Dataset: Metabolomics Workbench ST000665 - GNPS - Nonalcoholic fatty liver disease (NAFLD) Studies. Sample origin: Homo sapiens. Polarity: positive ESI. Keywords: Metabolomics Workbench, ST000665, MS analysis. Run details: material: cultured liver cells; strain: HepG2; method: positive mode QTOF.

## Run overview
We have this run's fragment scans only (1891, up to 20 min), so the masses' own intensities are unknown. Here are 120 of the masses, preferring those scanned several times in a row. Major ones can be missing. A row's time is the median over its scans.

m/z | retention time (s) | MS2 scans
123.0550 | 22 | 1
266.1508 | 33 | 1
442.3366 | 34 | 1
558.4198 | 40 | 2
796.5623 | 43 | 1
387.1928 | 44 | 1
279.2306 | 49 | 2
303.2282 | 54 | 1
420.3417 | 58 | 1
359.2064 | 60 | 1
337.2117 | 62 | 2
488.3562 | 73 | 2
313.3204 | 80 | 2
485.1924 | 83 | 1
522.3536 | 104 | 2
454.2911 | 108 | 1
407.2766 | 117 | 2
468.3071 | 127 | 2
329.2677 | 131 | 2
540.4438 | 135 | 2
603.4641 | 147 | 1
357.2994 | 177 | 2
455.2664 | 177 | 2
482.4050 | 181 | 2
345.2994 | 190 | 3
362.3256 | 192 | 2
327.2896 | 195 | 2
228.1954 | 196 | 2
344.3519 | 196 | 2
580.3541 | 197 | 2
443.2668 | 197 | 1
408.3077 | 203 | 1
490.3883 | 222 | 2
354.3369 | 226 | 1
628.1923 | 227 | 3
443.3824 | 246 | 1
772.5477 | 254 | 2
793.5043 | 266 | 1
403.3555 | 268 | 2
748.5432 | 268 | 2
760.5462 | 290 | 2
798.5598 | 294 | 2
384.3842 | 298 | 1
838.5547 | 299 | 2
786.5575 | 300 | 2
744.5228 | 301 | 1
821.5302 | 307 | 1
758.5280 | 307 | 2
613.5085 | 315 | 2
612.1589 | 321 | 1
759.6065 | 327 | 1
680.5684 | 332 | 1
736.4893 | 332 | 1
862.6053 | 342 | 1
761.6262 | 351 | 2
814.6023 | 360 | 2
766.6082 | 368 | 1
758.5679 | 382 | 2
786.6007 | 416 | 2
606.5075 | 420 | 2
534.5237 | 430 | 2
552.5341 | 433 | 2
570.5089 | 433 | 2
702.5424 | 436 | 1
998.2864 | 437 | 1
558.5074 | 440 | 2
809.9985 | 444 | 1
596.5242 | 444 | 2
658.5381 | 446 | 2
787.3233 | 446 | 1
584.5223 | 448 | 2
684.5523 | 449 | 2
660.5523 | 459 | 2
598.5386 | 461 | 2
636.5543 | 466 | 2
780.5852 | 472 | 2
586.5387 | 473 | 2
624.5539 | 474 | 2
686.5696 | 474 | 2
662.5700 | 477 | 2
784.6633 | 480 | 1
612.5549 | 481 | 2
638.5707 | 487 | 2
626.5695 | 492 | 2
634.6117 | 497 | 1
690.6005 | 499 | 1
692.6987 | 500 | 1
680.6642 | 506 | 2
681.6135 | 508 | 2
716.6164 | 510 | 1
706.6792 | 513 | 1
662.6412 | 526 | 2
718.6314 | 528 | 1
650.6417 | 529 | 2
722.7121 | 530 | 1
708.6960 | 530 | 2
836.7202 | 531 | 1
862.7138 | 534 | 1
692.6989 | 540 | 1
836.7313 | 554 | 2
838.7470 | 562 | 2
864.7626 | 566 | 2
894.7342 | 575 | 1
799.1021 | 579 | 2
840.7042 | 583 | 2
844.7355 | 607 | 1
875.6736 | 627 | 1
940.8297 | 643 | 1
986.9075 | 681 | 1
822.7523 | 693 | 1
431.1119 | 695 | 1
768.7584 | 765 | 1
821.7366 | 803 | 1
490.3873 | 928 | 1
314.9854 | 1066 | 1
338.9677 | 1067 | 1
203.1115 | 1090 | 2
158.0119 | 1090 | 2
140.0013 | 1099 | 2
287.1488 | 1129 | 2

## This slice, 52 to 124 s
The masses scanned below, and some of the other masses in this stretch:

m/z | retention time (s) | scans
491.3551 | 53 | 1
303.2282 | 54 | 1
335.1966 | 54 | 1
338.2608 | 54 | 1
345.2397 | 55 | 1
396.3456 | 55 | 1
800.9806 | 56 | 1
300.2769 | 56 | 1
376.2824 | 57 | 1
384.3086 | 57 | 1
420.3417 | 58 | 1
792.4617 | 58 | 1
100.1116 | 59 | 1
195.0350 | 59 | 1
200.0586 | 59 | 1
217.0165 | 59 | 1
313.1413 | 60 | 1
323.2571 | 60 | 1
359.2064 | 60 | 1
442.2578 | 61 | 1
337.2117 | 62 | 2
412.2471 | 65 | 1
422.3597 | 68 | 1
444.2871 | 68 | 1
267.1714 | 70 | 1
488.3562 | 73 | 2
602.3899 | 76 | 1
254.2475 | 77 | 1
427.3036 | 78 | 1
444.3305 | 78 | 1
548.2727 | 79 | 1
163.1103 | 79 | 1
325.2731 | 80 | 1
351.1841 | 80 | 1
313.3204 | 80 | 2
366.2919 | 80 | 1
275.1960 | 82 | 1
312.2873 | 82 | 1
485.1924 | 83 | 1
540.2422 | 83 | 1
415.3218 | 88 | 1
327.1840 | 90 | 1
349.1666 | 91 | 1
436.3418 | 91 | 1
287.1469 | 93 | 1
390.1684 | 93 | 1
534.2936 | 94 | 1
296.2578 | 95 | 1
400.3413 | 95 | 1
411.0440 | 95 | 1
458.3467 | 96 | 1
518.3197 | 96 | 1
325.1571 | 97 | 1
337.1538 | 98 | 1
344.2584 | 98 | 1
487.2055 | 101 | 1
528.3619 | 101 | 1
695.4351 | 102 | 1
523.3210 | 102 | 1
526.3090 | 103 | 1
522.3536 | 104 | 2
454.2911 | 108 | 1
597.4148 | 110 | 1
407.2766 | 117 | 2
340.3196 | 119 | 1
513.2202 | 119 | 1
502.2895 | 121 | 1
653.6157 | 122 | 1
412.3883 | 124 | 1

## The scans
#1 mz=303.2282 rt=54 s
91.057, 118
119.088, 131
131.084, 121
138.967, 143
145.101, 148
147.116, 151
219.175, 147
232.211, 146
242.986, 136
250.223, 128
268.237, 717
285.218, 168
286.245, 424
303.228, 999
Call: Ion formula C18H32NaO2+; adduct and structure open. This ion alone may not settle the call.

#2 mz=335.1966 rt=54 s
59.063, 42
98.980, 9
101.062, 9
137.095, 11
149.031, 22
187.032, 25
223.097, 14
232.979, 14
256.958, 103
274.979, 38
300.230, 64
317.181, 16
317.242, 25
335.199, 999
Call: Tentative composition C18H32KO3+. This ion alone may not settle the call.

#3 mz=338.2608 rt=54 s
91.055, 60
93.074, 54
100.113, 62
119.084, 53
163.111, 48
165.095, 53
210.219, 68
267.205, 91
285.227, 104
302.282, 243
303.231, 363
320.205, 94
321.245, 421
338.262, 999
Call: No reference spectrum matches. No confident formula. Small ions: 100.113 C6H14N+, 91.055 C7H7+.

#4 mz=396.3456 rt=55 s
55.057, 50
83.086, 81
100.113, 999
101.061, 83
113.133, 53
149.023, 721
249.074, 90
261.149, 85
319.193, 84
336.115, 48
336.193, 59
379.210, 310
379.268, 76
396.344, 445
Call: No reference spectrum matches. No confident formula. Small ions: 113.133 C8H17+, 100.113 C6H14N+, 83.086 C6H11+.

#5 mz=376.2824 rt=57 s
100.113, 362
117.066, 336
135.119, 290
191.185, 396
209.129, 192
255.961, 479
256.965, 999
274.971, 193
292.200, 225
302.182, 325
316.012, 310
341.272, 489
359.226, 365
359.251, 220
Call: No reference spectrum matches. No confident formula. Small ions: 100.113 C6H14N+.

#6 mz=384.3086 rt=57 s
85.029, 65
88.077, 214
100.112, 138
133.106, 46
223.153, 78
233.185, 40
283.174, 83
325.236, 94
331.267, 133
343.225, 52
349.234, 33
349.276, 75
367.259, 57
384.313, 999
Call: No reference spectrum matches. No confident formula. Precursor loses C3H9N to 325.236. Small ions: 100.112 C6H14N+, 88.077 C4H10NO+, 85.029 C4H5O2+.

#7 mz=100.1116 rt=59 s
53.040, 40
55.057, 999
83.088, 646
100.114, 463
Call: Tentative composition C6H14N+. This scan alone may not settle the call.

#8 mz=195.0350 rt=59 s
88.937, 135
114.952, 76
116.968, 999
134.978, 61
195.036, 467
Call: Reads as inorganic or metal-containing ion. Estimated probability 0.80.

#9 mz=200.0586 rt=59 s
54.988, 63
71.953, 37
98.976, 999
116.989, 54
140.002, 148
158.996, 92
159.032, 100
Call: Likely calcium adduct ion: CaC7H14NO3+. Estimated probability 0.58.

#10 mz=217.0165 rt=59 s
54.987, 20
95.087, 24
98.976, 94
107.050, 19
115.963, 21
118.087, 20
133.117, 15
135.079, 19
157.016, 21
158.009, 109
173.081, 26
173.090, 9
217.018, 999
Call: Likely iron adduct ion: FeC10H11NO+. Estimated probability 0.55.

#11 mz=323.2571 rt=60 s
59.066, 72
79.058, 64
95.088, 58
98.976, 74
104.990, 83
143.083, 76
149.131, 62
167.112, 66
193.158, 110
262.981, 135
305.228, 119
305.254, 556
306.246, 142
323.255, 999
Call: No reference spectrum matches. No confident formula.

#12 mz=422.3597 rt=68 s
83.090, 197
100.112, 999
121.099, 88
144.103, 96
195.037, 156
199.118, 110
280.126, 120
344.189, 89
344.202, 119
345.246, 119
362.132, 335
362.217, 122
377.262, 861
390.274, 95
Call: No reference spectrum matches. No confident formula. Small ions: 100.112 C6H14N+.

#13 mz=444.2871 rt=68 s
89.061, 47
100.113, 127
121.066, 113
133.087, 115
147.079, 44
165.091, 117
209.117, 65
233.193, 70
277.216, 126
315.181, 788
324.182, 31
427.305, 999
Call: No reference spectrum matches. No confident formula. Small ions: 133.087 C6H13O3+, 121.066 C8H9O+.

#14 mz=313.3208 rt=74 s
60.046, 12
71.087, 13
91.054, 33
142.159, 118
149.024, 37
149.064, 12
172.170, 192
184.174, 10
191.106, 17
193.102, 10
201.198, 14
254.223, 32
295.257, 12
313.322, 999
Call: C19H41N2O+; most likely C19H40N2O as [M+H]+. No structure assigned. Estimated probability 0.85. Likely class: Carboxylic acids and derivatives.
Peak formulas, by exact mass:
91.054 C7H7+
142.159 C9H20N+ (loss of C10H21NO)
172.170 C10H22NO+ (loss of C9H19N)
313.322 C19H41N2O+ precursor

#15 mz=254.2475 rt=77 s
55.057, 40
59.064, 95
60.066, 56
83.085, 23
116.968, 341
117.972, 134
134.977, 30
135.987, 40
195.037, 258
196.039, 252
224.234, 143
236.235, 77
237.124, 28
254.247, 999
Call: Ion formula C16H32NO+; adduct and structure open. This ion alone may not settle the call.

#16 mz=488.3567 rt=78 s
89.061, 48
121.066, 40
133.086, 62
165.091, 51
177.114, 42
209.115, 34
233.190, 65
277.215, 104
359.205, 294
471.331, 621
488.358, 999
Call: [M+NH4]+ of C26H46O7, probably CC(C)(C)CC(C)(C)c1ccc(OCCOCCOCCOCCOCCOCCO)cc1. Estimated probability 0.78. Likely class: Benzene and substituted derivatives.
Peak formulas, by exact mass:
121.066 C8H9O+
165.091 C10H13O2+
233.190 C16H25O+ (piece *CCOc1ccc(C(C)(C)CC(C)(C)C)cc1)
359.205 C18H31O7+ (piece *c1ccc(OCCOCCOCCOCCOCCOCCO)cc1)
471.331 C26H47O7+ (loss of NH3)
488.358 C26H50NO7+ precursor
Chance of each structure for C26H46O7 [M+NH4]+:
CC(C)(C)CC(C)(C)c1ccc(OCCOCCOCCOCCOCCOCCO)cc1: 0.78
not listed: 0.22

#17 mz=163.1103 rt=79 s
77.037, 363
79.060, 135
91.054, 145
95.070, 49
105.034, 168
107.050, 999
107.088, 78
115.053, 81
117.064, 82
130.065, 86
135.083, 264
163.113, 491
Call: Tentative composition C11H15O+. May be an in-source fragment. Estimated probability 0.83.
Peak formulas, by exact mass:
91.054 C7H7+ (loss of C4H8O)
105.034 C7H5O+ (loss of C4H10)
107.050 C7H7O+ (loss of C4H8)
163.113 C11H15O+ precursor

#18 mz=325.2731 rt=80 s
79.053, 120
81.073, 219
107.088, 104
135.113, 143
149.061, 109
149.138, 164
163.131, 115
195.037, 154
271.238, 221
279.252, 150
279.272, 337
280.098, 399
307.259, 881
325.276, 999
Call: Tentative composition C20H37O3+.

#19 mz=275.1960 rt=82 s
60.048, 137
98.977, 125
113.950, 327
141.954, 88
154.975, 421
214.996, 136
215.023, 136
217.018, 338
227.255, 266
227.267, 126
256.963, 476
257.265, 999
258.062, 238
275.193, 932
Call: Tentative composition C16H28NaO2+. This ion alone may not settle the call. Some main peaks are unassigned, so the spectrum may be mixed.

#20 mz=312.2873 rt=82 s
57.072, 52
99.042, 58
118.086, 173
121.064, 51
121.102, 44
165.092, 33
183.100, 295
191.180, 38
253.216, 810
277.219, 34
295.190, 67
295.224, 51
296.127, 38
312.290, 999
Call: C19H38NO2+; most likely C19H38NO2 as [M]+. No structure assigned. Estimated probability 0.76.
Peak formulas, by exact mass:
118.086 C5H12NO2+ (loss of C14H26)
121.102 C9H13+
253.216 C16H29O2+ (loss of C3H9N)
312.290 C19H38NO2+ precursor

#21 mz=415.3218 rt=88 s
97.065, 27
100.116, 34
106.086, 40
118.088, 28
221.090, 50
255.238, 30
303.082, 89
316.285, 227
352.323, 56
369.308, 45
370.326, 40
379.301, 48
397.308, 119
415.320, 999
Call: Tentative composition C27H43O3+. The call may need more than this one scan.

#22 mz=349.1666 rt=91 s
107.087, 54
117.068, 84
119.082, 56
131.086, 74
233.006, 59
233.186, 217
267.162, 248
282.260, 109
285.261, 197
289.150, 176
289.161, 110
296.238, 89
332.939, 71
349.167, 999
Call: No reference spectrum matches. No confident formula. Small ions: 131.086 C10H11+.

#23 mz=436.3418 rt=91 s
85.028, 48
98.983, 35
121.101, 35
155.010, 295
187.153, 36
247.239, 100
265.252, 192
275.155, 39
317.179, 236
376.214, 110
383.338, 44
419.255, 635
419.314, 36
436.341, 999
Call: Tentative composition C26H46NO4+.

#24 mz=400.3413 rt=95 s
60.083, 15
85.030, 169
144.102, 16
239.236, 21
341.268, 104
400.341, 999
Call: Ion formula C23H46NO4+; adduct and structure open.

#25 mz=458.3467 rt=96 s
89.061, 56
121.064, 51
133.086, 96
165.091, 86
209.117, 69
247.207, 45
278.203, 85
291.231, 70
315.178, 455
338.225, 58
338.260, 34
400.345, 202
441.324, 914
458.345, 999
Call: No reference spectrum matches. No confident formula. Precursor loses NH3 to 441.324. Small ions: 133.086 C6H13O3+.

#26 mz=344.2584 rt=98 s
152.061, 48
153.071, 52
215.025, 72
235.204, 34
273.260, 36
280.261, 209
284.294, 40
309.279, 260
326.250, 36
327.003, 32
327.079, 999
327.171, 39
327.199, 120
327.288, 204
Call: Tentative composition C19H38NO2S+. The call may need more than this one scan. Some main peaks are unassigned, so the spectrum may be mixed.

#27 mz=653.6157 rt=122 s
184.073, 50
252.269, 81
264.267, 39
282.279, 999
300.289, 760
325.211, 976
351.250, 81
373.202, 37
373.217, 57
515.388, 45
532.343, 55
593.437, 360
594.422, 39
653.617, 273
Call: A weak lead: Cer 40:2;O3, C40H77NO4, [M+NH4]+. Estimated probability 0.64.
Peak formulas, by exact mass:
252.269 C17H34N+
282.279 C18H36NO+
300.289 C18H38NO2+
653.617 C40H81N2O4+ precursor

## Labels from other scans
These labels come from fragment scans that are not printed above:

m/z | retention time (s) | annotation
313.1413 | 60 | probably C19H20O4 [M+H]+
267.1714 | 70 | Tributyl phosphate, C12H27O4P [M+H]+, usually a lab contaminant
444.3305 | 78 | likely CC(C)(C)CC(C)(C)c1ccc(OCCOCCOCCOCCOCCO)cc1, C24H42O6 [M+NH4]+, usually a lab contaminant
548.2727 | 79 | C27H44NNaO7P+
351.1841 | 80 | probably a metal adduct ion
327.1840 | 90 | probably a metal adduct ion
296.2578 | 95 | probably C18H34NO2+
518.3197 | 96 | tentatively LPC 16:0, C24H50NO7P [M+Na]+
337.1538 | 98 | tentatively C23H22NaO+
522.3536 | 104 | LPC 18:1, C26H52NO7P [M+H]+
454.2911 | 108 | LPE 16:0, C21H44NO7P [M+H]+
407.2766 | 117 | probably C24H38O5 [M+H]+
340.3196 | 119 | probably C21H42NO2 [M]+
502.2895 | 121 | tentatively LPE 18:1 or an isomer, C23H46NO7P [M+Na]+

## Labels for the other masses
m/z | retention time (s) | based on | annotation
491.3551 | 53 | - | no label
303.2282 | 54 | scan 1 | probably C18H32NaO2+
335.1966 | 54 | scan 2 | tentatively C18H32KO3+
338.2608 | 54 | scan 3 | no label
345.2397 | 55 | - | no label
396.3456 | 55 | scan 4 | no label
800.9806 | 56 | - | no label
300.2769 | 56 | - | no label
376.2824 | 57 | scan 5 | no label
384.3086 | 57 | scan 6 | no label
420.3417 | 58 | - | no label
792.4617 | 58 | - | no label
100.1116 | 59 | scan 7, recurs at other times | tentatively C6H14N+ (perhaps background, or a peak's tail)
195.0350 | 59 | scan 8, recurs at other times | probably an inorganic or metal-containing ion (perhaps background, or a peak's tail)
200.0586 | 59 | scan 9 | probably a calcium adduct ion
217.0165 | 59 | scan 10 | probably an iron adduct ion
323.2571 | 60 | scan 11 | no label
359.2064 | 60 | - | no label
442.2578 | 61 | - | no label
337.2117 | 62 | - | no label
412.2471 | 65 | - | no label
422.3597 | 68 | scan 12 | no label
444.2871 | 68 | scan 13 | no label
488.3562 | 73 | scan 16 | likely CC(C)(C)CC(C)(C)c1ccc(OCCOCCOCCOCCOCCOCCO)cc1, C26H46O7 [M+NH4]+, usually a lab contaminant
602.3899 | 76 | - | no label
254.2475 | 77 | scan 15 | probably C16H32NO+
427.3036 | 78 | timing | probably [M+H]+ of the molecule that gives 444.3305 (likely CC(C)(C)CC(C)(C)c1ccc(OCCOCCOCCOCCOCCO)cc1), usually a lab contaminant
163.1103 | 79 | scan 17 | tentatively C11H15O+
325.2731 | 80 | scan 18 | tentatively C20H37O3+
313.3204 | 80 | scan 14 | probably C19H40N2O [M+H]+
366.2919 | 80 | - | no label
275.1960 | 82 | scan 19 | tentatively C16H28NaO2+ (the spectrum may be mixed)
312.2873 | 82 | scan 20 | probably C19H38NO2 [M]+
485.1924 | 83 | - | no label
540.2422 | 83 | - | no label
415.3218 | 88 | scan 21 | tentatively C27H43O3+
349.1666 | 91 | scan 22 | no label
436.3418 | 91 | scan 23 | tentatively C26H46NO4+
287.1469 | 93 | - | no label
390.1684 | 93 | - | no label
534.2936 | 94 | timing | probably [M+K]+ of the molecule that gives 518.3197 (tentatively LPC 16:0)
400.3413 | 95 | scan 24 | probably C23H46NO4+
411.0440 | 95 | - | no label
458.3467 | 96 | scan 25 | no label
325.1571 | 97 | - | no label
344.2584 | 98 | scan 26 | tentatively C19H38NO2S+ (the spectrum may be mixed)
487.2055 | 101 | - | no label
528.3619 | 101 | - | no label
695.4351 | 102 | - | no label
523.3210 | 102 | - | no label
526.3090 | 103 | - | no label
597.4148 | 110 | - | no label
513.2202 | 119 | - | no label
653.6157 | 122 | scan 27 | tentatively Cer 40:2;O3, C40H77NO4 [M+NH4]+
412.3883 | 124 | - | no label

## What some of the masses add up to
- At 78 s, 2 masses probably come from one molecule, likely CC(C)(C)CC(C)(C)c1ccc(OCCOCCOCCOCCOCCO)cc1 (C24H42O6), usually a lab contaminant: 444.3305 [M+NH4]+ and 427.3036 [M+H]+.
- At 96 s, 2 masses probably come from one molecule, tentatively LPC 16:0 (C24H50NO7P): 518.3197 [M+Na]+ and 534.2936 [M+K]+.